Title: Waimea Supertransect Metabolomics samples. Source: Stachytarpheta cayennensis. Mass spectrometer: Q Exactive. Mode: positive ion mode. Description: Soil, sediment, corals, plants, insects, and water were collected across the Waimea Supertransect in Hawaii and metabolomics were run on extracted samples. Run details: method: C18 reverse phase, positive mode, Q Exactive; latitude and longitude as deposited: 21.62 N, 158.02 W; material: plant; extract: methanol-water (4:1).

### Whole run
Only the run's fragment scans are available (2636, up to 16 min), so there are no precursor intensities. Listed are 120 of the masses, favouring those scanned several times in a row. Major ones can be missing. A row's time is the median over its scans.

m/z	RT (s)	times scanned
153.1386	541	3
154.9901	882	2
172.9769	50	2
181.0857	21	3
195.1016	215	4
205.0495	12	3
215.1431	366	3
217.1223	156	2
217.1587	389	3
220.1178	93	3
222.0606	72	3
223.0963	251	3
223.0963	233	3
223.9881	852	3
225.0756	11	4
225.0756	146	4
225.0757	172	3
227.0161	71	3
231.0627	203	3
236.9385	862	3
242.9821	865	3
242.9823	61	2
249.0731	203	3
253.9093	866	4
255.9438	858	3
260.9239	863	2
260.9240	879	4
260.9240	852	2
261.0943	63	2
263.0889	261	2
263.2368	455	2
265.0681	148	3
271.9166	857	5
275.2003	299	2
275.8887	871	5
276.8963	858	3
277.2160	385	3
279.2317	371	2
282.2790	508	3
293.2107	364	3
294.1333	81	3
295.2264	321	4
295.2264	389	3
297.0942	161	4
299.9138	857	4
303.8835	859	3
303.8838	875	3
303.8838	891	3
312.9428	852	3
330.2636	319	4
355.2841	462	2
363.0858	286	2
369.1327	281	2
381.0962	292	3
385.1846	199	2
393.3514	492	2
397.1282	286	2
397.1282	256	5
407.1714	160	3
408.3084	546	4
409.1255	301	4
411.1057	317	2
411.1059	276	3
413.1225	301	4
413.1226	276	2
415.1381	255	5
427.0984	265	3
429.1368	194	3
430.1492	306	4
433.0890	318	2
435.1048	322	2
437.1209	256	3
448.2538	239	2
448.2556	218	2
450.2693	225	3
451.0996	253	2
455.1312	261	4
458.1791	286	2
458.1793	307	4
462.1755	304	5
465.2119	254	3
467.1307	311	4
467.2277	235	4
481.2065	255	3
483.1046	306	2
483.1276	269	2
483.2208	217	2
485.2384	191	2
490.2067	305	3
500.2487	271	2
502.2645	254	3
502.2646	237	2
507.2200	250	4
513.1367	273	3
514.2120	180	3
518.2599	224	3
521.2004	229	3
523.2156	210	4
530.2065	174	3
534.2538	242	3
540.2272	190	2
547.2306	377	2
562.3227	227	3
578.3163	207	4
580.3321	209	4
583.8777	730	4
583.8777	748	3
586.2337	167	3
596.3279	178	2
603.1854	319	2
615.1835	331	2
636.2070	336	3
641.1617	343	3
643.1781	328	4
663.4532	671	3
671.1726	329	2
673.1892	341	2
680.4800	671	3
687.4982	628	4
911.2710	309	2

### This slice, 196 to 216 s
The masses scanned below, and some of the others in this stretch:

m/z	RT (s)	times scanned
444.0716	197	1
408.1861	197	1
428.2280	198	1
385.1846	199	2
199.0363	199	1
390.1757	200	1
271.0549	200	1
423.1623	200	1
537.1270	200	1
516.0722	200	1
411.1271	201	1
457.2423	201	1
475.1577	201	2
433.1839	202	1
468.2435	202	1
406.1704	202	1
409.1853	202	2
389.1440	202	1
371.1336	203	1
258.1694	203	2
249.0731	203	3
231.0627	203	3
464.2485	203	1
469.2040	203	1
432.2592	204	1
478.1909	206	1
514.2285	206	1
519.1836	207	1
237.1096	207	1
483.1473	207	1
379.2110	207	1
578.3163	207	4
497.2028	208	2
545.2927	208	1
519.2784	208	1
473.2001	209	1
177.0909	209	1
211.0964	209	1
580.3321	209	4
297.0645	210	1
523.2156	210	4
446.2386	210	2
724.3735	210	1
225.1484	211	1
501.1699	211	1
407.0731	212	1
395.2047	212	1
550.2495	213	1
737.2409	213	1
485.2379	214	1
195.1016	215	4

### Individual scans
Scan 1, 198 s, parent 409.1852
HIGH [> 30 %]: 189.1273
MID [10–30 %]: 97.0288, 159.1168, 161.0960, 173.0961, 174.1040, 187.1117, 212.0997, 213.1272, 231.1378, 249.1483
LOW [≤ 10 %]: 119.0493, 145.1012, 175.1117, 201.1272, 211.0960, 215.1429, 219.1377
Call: Best ion formula, uncertain: C21H29O8+. This scan alone may not settle the call.
Peak formulas, by exact mass: 249.1483 C15H21O3+; 231.1378 C15H19O2+; 219.1377 C14H19O2+; 215.1429 C15H19O+; 213.1272 C15H17O+; 211.0960 C11H15O4+; 201.1272 C14H17O+; 189.1273 C13H17O+; 187.1117 C13H15O+; 175.1117 C12H15O+; 174.1040 C12H14O+•; 173.0961 C12H13O+; 161.0960 C11H13O+; 159.1168 C12H15+; 145.1012 C11H13+; 119.0493 C8H7O+; 97.0288 C5H5O2+

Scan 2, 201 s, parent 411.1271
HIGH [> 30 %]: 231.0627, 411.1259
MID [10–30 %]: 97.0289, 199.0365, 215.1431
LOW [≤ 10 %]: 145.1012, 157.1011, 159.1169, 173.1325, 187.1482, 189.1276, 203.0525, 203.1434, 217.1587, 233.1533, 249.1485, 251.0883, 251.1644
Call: Likely formula C17H24O10 ([M+Na]+, ion C17H24NaO10+).
Peak formulas, by exact mass: 411.1259 C17H24NaO10+ (precursor); 249.1485 C15H21O3+; 231.0627 C11H12NaO4+; 215.1431 C15H19O+; 203.1434 C14H19O+; 203.0525 C6H12NaO6+; 199.0365 C10H8NaO3+; 189.1276 C13H17O+; 187.1482 C14H19+; 173.1325 C13H17+; 159.1169 C12H15+; 157.1011 C12H13+; 145.1012 C11H13+; 97.0289 C5H5O2+
Possible structures for C17H24O10 [M+Na]+ (probability): COC(=O)C1=COC(OC2OC(CO)C(O)C(O)C2O)C2C1=CCC2(C)O 0.10; other 0.90

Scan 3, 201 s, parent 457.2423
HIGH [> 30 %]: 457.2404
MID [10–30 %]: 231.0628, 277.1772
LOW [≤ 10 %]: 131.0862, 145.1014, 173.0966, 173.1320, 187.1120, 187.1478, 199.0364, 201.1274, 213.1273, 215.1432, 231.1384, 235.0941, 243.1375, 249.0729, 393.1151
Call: Best ion formula, uncertain: C21H38NaO9+. This scan alone may not settle the call.
Peak formulas, by exact mass: 457.2404 C21H38NaO9+ (precursor); 277.1772 C15H26NaO3+; 243.1375 C16H19O2+; 235.0941 C11H16NaO4+; 231.1384 C15H19O2+; 215.1432 C15H19O+; 213.1273 C15H17O+; 201.1274 C14H17O+; 187.1478 C14H19+; 187.1120 C13H15O+; 173.1320 C13H17+; 173.0966 C12H13O+; 145.1014 C11H13+; 131.0862 C10H11+
Possible structures for C21H38O9 [M+Na]+ (probability): C=CC(C)(CCC=C(C)CC(O)C(O)C(C)(C)O)OC1OC(CO)C(O)C(O)C1O (in silico) 0.10; other 0.90

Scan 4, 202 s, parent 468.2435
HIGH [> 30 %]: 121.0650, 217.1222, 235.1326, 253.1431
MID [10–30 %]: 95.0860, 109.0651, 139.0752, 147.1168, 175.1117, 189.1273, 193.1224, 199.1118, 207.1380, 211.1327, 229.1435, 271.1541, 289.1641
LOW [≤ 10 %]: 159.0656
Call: Likely formula C20H34O11 ([M+NH4]+, ion C20H38NO11+).
Peak formulas, by exact mass: 289.1641 C14H25O6+; 271.1541 C14H23O5+; 253.1431 C14H21O4+; 235.1326 C14H19O3+; 229.1435 C12H21O4+; 217.1222 C14H17O2+; 211.1327 C12H19O3+; 207.1380 C13H19O2+; 199.1118 C14H15O+; 193.1224 C12H17O2+; 189.1273 C13H17O+; 175.1117 C12H15O+; 159.0656 C7H11O4+; 147.1168 C11H15+; 139.0752 C8H11O2+; 121.0650 C8H9O+; 109.0651 C7H9O+; 95.0860 C7H11+

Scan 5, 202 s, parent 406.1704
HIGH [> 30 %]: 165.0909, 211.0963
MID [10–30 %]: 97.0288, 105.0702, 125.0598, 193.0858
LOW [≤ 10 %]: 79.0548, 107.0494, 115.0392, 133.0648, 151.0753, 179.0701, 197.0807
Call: Appears at about the same time as scan 2, and together they fit one molecule, C17H24O10, as [M+Na]+ there and [M+NH4]+ here. The ion is then C17H28NO10+.
Peak formulas, by exact mass: 211.0963 C11H15O4+; 197.0807 C10H13O4+; 193.0858 C11H13O3+; 165.0909 C10H13O2+; 151.0753 C9H11O2+; 133.0648 C9H9O+; 125.0598 C7H9O2+; 107.0494 C7H7O+; 105.0702 C8H9+; 97.0288 C5H5O2+

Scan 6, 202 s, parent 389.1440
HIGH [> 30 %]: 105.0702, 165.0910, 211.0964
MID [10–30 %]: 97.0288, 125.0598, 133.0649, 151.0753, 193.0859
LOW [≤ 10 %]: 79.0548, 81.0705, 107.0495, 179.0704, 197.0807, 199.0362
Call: Elutes with scan 2, and together they fit one molecule, C17H24O10, as [M+Na]+ there and [M+H]+ here. So this ion is probably C17H25O10+.
Peak formulas, by exact mass: 211.0964 C11H15O4+; 197.0807 C10H13O4+; 193.0859 C11H13O3+; 179.0704 C10H11O3+; 165.0910 C10H13O2+; 151.0753 C9H11O2+; 133.0649 C9H9O+; 125.0598 C7H9O2+; 107.0495 C7H7O+; 105.0702 C8H9+; 97.0288 C5H5O2+; 81.0705 C6H9+; 79.0548 C6H7+

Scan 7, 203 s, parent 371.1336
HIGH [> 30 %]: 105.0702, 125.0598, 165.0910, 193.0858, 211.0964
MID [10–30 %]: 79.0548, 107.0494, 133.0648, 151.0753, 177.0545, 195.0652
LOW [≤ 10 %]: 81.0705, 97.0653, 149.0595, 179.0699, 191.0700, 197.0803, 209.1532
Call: Composition C17H23O9+; not identified further.
Peak formulas, by exact mass: 211.0964 C11H15O4+; 197.0803 C10H13O4+; 195.0652 C10H11O4+; 193.0858 C11H13O3+; 191.0700 C11H11O3+; 179.0699 C10H11O3+; 177.0545 C10H9O3+; 165.0910 C10H13O2+; 151.0753 C9H11O2+; 149.0595 C9H9O2+; 133.0648 C9H9O+; 125.0598 C7H9O2+; 107.0494 C7H7O+; 105.0702 C8H9+; 81.0705 C6H9+; 79.0548 C6H7+
Possible structures (probability): Verbenalin, COC(=O)C1=COC(OC2OC(CO)C(O)C(O)C2O)C2C(C)CC(=O)C12 as [M+H-H2O]+ 0.17; COC(=O)C1=COC(OC2OC3COC(C3O)C2O)C2C(C)C(=O)CC12 as [M+H]+ 0.04; other 0.79

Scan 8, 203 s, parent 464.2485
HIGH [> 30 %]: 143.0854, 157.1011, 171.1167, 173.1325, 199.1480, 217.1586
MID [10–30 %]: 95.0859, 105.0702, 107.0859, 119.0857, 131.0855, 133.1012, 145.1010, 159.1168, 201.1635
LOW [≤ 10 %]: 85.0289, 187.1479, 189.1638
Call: Likely formula C21H34O10 ([M+NH4]+, ion C21H38NO10+).
Peak formulas, by exact mass: 217.1586 C15H21O+; 201.1635 C15H21+; 199.1480 C15H19+; 189.1638 C14H21+; 187.1479 C14H19+; 173.1325 C13H17+; 171.1167 C13H15+; 159.1168 C12H15+; 157.1011 C12H13+; 145.1010 C11H13+; 143.0854 C11H11+; 133.1012 C10H13+; 131.0855 C10H11+; 119.0857 C9H11+; 107.0859 C8H11+; 105.0702 C8H9+; 95.0859 C7H11+; 85.0289 C4H5O2+

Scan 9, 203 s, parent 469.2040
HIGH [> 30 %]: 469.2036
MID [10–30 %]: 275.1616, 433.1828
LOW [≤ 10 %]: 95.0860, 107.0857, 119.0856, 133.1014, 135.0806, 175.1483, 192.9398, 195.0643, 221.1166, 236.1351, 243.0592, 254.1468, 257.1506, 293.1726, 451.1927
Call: Comes out with scan 8, and the two masses fit one molecule, C21H34O10, as [M+NH4]+ there and [M+Na]+ here. So this ion is probably C21H34NaO10+.
Peak formulas, by exact mass: 469.2036 C21H34NaO10+ (precursor); 293.1726 C15H26NaO4+; 275.1616 C15H24NaO3+; 221.1166 C13H17O3+; 175.1483 C13H19+; 135.0806 C9H11O+; 133.1014 C10H13+; 119.0856 C9H11+; 107.0857 C8H11+; 95.0860 C7H11+

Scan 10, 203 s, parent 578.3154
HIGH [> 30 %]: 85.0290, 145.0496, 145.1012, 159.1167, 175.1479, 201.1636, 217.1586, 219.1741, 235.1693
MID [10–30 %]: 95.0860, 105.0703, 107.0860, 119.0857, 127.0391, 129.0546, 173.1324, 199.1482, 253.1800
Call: Likely formula C27H44O12 ([M+NH4]+, ion C27H48NO12+).
Peak formulas, by exact mass: 253.1800 C15H25O3+; 235.1693 C15H23O2+; 219.1741 C15H23O+; 217.1586 C15H21O+; 201.1636 C15H21+; 199.1482 C15H19+; 175.1479 C13H19+; 173.1324 C13H17+; 159.1167 C12H15+; 145.1012 C11H13+; 145.0496 C6H9O4+; 129.0546 C6H9O3+; 127.0391 C6H7O3+; 119.0857 C9H11+; 107.0860 C8H11+; 105.0703 C8H9+; 95.0860 C7H11+; 85.0290 C4H5O2+

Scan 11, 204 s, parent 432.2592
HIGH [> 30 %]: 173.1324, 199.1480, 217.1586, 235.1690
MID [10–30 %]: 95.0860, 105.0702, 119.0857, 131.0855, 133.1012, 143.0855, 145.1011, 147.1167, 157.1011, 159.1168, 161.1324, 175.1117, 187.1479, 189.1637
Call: Likely formula C21H34O8 ([M+NH4]+, ion C21H38NO8+).
Peak formulas, by exact mass: 235.1690 C15H23O2+; 217.1586 C15H21O+; 199.1480 C15H19+; 189.1637 C14H21+; 187.1479 C14H19+; 175.1117 C12H15O+; 173.1324 C13H17+; 161.1324 C12H17+; 159.1168 C12H15+; 157.1011 C12H13+; 147.1167 C11H15+; 145.1011 C11H13+; 143.0855 C11H11+; 133.1012 C10H13+; 131.0855 C10H11+; 119.0857 C9H11+; 105.0702 C8H9+; 95.0860 C7H11+

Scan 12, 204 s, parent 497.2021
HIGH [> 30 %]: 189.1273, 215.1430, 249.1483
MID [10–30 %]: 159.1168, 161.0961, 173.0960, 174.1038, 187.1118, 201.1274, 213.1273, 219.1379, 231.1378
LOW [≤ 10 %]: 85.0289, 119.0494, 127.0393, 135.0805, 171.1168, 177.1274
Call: Composition C24H33O11+; not identified further.
Peak formulas, by exact mass: 249.1483 C15H21O3+; 231.1378 C15H19O2+; 219.1379 C14H19O2+; 215.1430 C15H19O+; 213.1273 C15H17O+; 201.1274 C14H17O+; 189.1273 C13H17O+; 187.1118 C13H15O+; 177.1274 C12H17O+; 174.1038 C12H14O+•; 173.0960 C12H13O+; 171.1168 C13H15+; 161.0961 C11H13O+; 159.1168 C12H15+; 135.0805 C9H11O+; 127.0393 C6H7O3+; 119.0494 C8H7O+; 85.0289 C4H5O2+

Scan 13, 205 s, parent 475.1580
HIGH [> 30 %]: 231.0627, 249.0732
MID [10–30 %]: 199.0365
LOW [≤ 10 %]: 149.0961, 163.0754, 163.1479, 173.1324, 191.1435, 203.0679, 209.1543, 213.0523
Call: Composition C22H28NaO10+; not identified further.
Peak formulas, by exact mass: 249.0732 C11H14NaO5+; 231.0627 C11H12NaO4+; 213.0523 C11H10NaO3+; 209.1543 C13H21O2+; 199.0365 C10H8NaO3+; 163.0754 C10H11O2+

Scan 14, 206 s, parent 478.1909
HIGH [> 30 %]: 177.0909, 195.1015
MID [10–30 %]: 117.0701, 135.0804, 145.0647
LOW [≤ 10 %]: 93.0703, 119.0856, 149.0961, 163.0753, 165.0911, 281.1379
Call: Likely formula C20H28O12 ([M+NH4]+, ion C20H32NO12+).
Peak formulas, by exact mass: 195.1015 C11H15O3+; 177.0909 C11H13O2+; 149.0961 C10H13O+; 145.0647 C10H9O+; 135.0804 C9H11O+; 117.0701 C9H9+

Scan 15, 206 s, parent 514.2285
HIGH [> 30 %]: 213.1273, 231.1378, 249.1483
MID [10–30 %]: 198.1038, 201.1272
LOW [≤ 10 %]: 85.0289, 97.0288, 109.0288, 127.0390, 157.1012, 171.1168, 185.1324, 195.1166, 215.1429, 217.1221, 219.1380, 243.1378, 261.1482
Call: Likely formula C24H32O11 ([M+NH4]+, ion C24H36NO11+).
Peak formulas, by exact mass: 261.1482 C16H21O3+; 249.1483 C15H21O3+; 231.1378 C15H19O2+; 213.1273 C15H17O+; 201.1272 C14H17O+; 198.1038 C14H14O+•; 185.1324 C14H17+; 157.1012 C12H13+; 127.0390 C6H7O3+; 85.0289 C4H5O2+

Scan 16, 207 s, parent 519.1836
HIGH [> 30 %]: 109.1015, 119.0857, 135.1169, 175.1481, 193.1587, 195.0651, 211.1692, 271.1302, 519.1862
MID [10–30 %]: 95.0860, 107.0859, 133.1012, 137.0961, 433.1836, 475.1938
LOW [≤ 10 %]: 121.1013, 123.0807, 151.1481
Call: Comes out with scan 15, and together they fit one molecule, C24H32O11, as [M+NH4]+ there and [M+Na]+ here. The ion is then C24H32NaO11+.
Peak formulas, by exact mass: 519.1862 C24H32NaO11+ (precursor); 475.1938 C23H32NaO9+ (loss of CO2); 433.1836 C21H30NaO8+ (loss of C3H2O3); 271.1302 C15H20NaO3+; 211.1692 C13H23O2+; 195.0651 C10H11O4+; 193.1587 C13H21O+; 175.1481 C13H19+; 151.1481 C11H19+; 137.0961 C9H13O+; 135.1169 C10H15+; 133.1012 C10H13+; 123.0807 C8H11O+; 121.1013 C9H13+; 119.0857 C9H11+; 109.1015 C8H13+; 107.0859 C8H11+; 95.0860 C7H11+

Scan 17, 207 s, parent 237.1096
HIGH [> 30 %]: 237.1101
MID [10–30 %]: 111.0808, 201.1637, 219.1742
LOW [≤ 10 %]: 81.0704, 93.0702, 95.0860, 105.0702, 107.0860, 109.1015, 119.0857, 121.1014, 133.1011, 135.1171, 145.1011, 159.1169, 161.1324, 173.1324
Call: Composition C11H18NaO4+; not identified further. May be an in-source fragment.
Peak formulas, by exact mass: 237.1101 C11H18NaO4+ (precursor); 145.1011 C11H13+; 135.1171 C10H15+; 133.1011 C10H13+; 121.1014 C9H13+; 119.0857 C9H11+; 111.0808 C7H11O+; 109.1015 C8H13+; 107.0860 C8H11+; 105.0702 C8H9+; 95.0860 C7H11+; 93.0702 C7H9+; 81.0704 C6H9+

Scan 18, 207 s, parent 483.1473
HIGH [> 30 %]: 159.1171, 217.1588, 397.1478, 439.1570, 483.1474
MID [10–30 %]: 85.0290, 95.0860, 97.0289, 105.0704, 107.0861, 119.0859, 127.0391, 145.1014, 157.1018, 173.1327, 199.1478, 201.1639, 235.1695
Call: Elutes with scan 14, and the two masses fit one molecule, C20H28O12, as [M+NH4]+ there and [M+Na]+ here. That would make the ion C20H28NaO12+.
Peak formulas, by exact mass: 483.1474 C20H28NaO12+ (precursor); 439.1570 C19H28NaO10+ (loss of CO2); 397.1478 C17H26NaO9+ (loss of C3H2O3); 235.1695 C15H23O2+; 217.1588 C15H21O+; 201.1639 C15H21+; 199.1478 C15H19+; 173.1327 C13H17+; 159.1171 C12H15+; 157.1018 C12H13+; 145.1014 C11H13+; 127.0391 C6H7O3+; 119.0859 C9H11+; 107.0861 C8H11+; 105.0704 C8H9+; 97.0289 C5H5O2+; 95.0860 C7H11+; 85.0290 C4H5O2+

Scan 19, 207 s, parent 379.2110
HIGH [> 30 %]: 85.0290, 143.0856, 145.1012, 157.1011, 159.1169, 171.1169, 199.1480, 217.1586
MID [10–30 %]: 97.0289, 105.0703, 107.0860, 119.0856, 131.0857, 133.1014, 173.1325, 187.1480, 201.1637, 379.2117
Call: Appears at about the same time as scan 11, and the two masses fit one molecule, C21H34O8, as [M+NH4]+ there and [M+H-2H2O]+ here. That would make the ion C21H31O6+.
Peak formulas, by exact mass: 379.2117 C21H31O6+ (precursor); 217.1586 C15H21O+; 201.1637 C15H21+; 199.1480 C15H19+; 187.1480 C14H19+; 173.1325 C13H17+; 171.1169 C13H15+; 159.1169 C12H15+; 157.1011 C12H13+; 145.1012 C11H13+; 143.0856 C11H11+; 133.1014 C10H13+; 131.0857 C10H11+; 119.0856 C9H11+; 107.0860 C8H11+; 105.0703 C8H9+; 97.0289 C5H5O2+; 85.0290 C4H5O2+

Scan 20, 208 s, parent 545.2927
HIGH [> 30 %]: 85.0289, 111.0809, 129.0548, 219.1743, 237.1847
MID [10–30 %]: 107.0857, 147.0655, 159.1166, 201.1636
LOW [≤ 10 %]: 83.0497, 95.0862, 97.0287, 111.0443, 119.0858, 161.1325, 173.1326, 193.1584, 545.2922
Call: Best ion formula, uncertain: C27H45O11+.
Peak formulas, by exact mass: 545.2922 C27H45O11+ (precursor); 237.1847 C15H25O2+; 219.1743 C15H23O+; 201.1636 C15H21+; 193.1584 C13H21O+; 173.1326 C13H17+; 161.1325 C12H17+; 159.1166 C12H15+; 147.0655 C6H11O4+; 129.0548 C6H9O3+; 119.0858 C9H11+; 111.0809 C7H11O+; 111.0443 C6H7O2+; 107.0857 C8H11+; 97.0287 C5H5O2+; 95.0862 C7H11+; 85.0289 C4H5O2+; 83.0497 C5H7O+

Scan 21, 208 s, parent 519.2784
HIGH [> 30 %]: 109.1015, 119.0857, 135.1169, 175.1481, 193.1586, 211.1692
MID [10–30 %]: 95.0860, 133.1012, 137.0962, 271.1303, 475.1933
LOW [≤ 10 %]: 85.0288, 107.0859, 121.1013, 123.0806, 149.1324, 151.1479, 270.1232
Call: Likely formula C25H42O11 ([M+H]+, ion C25H43O11+).
Peak formulas, by exact mass: 211.1692 C13H23O2+; 193.1586 C13H21O+; 175.1481 C13H19+; 151.1479 C11H19+; 149.1324 C11H17+; 137.0962 C9H13O+; 135.1169 C10H15+; 133.1012 C10H13+; 123.0806 C8H11O+; 121.1013 C9H13+; 119.0857 C9H11+; 109.1015 C8H13+; 107.0859 C8H11+; 95.0860 C7H11+; 85.0288 C4H5O2+

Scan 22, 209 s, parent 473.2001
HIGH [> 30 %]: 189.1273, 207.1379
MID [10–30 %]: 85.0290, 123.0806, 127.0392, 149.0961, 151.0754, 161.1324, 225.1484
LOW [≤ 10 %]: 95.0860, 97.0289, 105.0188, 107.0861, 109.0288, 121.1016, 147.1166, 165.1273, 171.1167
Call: Composition C22H33O11+; not identified further.
Peak formulas, by exact mass: 225.1484 C13H21O3+; 207.1379 C13H19O2+; 189.1273 C13H17O+; 171.1167 C13H15+; 165.1273 C11H17O+; 161.1324 C12H17+; 151.0754 C9H11O2+; 149.0961 C10H13O+; 147.1166 C11H15+; 127.0392 C6H7O3+; 123.0806 C8H11O+; 121.1016 C9H13+; 109.0288 C6H5O2+; 107.0861 C8H11+; 105.0188 C3H5O4+; 97.0289 C5H5O2+; 95.0860 C7H11+; 85.0290 C4H5O2+

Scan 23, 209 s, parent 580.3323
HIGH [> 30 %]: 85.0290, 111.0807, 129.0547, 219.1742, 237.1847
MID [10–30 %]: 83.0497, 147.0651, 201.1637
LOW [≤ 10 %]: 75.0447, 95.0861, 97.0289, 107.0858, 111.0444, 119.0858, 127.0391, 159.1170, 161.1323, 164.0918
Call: Likely formula C27H46O12 ([M+NH4]+, ion C27H50NO12+).
Peak formulas, by exact mass: 237.1847 C15H25O2+; 219.1742 C15H23O+; 201.1637 C15H21+; 164.0918 C6H14NO4+; 161.1323 C12H17+; 159.1170 C12H15+; 147.0651 C6H11O4+; 129.0547 C6H9O3+; 127.0391 C6H7O3+; 119.0858 C9H11+; 111.0807 C7H11O+; 111.0444 C6H7O2+; 107.0858 C8H11+; 97.0289 C5H5O2+; 95.0861 C7H11+; 85.0290 C4H5O2+; 83.0497 C5H7O+; 75.0447 C3H7O2+

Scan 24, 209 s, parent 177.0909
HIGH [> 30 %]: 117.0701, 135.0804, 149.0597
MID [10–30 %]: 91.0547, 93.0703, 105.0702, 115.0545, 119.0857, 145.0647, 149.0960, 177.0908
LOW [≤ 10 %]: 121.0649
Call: Composition C11H13O2+; not identified further.
Peak formulas, by exact mass: 177.0908 C11H13O2+ (precursor); 149.0960 C10H13O+ (loss of CO); 149.0597 C9H9O2+ (loss of C2H4); 145.0647 C10H9O+ (loss of CH4O); 135.0804 C9H11O+ (loss of C2H2O); 121.0649 C8H9O+ (loss of C3H4O); 119.0857 C9H11+ (loss of C2H2O2); 117.0701 C9H9+ (loss of C2H4O2); 115.0545 C9H7+ (loss of C2H6O2); 105.0702 C8H9+ (loss of C3H4O2); 93.0703 C7H9+ (loss of C4H4O2); 91.0547 C7H7+ (loss of C4H6O2)

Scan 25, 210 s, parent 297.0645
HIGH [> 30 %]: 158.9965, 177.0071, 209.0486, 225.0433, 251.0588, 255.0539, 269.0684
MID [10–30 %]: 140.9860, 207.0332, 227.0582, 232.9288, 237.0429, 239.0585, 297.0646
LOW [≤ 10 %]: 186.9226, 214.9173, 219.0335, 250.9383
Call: Losses from the precursor: C2H2O to 255.0539, CH2O2 to 251.0588, C2H4O2 to 237.0429. Formula: undetermined. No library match.

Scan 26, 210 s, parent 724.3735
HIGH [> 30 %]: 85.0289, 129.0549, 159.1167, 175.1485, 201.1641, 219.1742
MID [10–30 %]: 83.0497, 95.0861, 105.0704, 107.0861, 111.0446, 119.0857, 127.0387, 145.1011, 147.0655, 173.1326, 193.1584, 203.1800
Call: Likely formula C33H54O16 ([M+NH4]+, ion C33H58NO16+).
Peak formulas, by exact mass: 219.1742 C15H23O+; 203.1800 C15H23+; 201.1641 C15H21+; 193.1584 C13H21O+; 175.1485 C13H19+; 173.1326 C13H17+; 159.1167 C12H15+; 147.0655 C6H11O4+; 145.1011 C11H13+; 129.0549 C6H9O3+; 127.0387 C6H7O3+; 119.0857 C9H11+; 111.0446 C6H7O2+; 107.0861 C8H11+; 105.0704 C8H9+; 95.0861 C7H11+; 85.0289 C4H5O2+; 83.0497 C5H7O+
Possible structures for C33H54O16 [M+NH4]+ (probability): CC(C=CC1=C(C)CC(OC2OC(CO)C(O)C(O)C2O)CC1(C)C)=CCOC1OC(COC2OC(C)C(O)C(O)C2O)C(O)C(O)C1O 0.14; other 0.86

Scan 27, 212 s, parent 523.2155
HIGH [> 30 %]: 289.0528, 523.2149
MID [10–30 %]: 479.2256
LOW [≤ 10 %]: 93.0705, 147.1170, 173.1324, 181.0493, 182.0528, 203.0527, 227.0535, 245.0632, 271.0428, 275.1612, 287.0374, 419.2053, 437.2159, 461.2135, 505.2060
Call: Likely formula C24H36O11 ([M+Na]+, ion C24H36NaO11+).
Peak formulas, by exact mass: 523.2149 C24H36NaO11+ (precursor); 505.2060 C24H34NaO10+ (loss of H2O); 479.2256 C23H36NaO9+ (loss of CO2); 437.2159 C21H34NaO8+ (loss of C3H2O3); 289.0528 C9H14NaO9+; 287.0374 C9H12NaO9+; 271.0428 C9H12NaO8+; 245.0632 C8H14NaO7+; 203.0527 C6H12NaO6+; 181.0493 C9H9O4+

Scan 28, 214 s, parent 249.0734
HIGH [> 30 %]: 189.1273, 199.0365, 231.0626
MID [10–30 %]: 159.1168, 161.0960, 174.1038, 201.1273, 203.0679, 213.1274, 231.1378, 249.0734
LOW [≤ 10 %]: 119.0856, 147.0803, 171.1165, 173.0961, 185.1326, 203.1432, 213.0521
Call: Tentatively Genipin, COC(=O)C1=COC(O)C2C(CO)=CCC12 (C11H14O5, [M+Na]+).
Peak formulas, by exact mass: 249.0734 C11H14NaO5+ (precursor); 231.0626 C11H12NaO4+ (loss of H2O); 203.0679 C10H12NaO3+ (loss of CH2O2); 147.0803 C10H11O+; 119.0856 C9H11+
Possible structures for C11H14O5 [M+Na]+ (probability): Genipin, COC(=O)C1=COC(O)C2C(CO)=CCC12 0.58; COC(=O)C1=C2CCC(C)=C2C(O)OC1O 0.05; other 0.37

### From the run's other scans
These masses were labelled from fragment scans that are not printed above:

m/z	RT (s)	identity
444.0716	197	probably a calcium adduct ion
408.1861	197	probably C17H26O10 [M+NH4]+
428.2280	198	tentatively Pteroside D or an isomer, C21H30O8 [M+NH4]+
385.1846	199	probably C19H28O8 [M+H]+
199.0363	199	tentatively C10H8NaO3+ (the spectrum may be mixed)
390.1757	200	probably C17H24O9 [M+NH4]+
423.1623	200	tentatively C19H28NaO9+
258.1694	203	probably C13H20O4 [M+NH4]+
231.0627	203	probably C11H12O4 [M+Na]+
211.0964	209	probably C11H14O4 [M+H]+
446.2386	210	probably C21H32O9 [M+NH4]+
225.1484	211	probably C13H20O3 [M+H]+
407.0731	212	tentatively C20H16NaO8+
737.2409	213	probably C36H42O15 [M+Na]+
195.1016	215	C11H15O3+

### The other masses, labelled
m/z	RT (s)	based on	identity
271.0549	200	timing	probably [M+2Na-H]+ of the molecule that gives 249.0731 (tentatively Genipin)
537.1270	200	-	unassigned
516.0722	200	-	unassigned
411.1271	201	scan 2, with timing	probably [M+Na]+ of the molecule that gives 389.1440 (C17H24O10)
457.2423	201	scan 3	tentatively C21H38NaO9+
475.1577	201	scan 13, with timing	probably [2M+Na]+ of the molecule that gives 249.0731 (tentatively Genipin)
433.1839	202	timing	probably [M+Na]+ of the molecule that gives 428.2280 (tentatively Pteroside D or an isomer)
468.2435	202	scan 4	probably C20H34O11 [M+NH4]+
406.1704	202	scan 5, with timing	probably [M+NH4]+ of the molecule that gives 389.1440 (C17H24O10)
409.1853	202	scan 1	tentatively C21H29O8+
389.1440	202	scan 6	probably C17H24O10 [M+H]+
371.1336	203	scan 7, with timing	probably [M+H-H2O]+ of the molecule that gives 389.1440 (C17H24O10)
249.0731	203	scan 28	tentatively Genipin, C11H14O5 [M+Na]+
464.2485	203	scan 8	probably C21H34O10 [M+NH4]+
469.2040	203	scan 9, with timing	probably [M+Na]+ of the molecule that gives 464.2485 (C21H34O10)
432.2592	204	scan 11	probably C21H34O8 [M+NH4]+
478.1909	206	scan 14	probably C20H28O12 [M+NH4]+
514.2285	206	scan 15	probably C24H32O11 [M+NH4]+
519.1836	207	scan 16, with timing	probably [M+Na]+ of the molecule that gives 514.2285 (C24H32O11)
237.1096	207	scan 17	probably C11H18NaO4+
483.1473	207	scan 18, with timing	probably [M+Na]+ of the molecule that gives 478.1909 (C20H28O12)
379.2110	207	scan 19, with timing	probably [M+H-2H2O]+ of the molecule that gives 432.2592 (C21H34O8)
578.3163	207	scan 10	probably C27H44O12 [M+NH4]+
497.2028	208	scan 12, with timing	probably [M+H]+ of the molecule that gives 514.2285 (C24H32O11)
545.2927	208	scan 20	tentatively C27H45O11+
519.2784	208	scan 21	probably C25H42O11 [M+H]+
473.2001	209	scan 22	C22H33O11+
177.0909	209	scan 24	C11H13O2+
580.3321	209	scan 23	probably C27H46O12 [M+NH4]+
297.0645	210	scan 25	unassigned
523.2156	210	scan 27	probably C24H36O11 [M+Na]+
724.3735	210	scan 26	probably C33H54O16 [M+NH4]+
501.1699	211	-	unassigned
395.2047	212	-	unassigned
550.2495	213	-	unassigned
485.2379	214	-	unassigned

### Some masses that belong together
- At 198 s, 2 masses probably come from one molecule, tentatively Pteroside D or an isomer (C21H30O8): 428.2280 [M+NH4]+ and 433.1839 [M+Na]+.
- At 202 s, 4 masses probably come from one molecule, C17H24O10: 389.1440 [M+H]+, 411.1271 [M+Na]+, 406.1704 [M+NH4]+ and 371.1336 [M+H-H2O]+.
- At 203 s, 3 masses probably come from one molecule, tentatively Genipin (C11H14O5): 249.0731 [M+Na]+, 271.0549 [M+2Na-H]+ and 475.1577 [2M+Na]+.
- At 203 s, 2 masses probably come from one molecule, C21H34O10: 464.2485 [M+NH4]+ and 469.2040 [M+Na]+.
- At 204 s, 2 masses probably come from one molecule, C21H34O8: 432.2592 [M+NH4]+ and 379.2110 [M+H-2H2O]+.
- At 206 s, 2 masses probably come from one molecule, C20H28O12: 478.1909 [M+NH4]+ and 483.1473 [M+Na]+.
- At 206 s, 3 masses probably come from one molecule, C24H32O11: 514.2285 [M+NH4]+, 497.2028 [M+H]+ and 519.1836 [M+Na]+.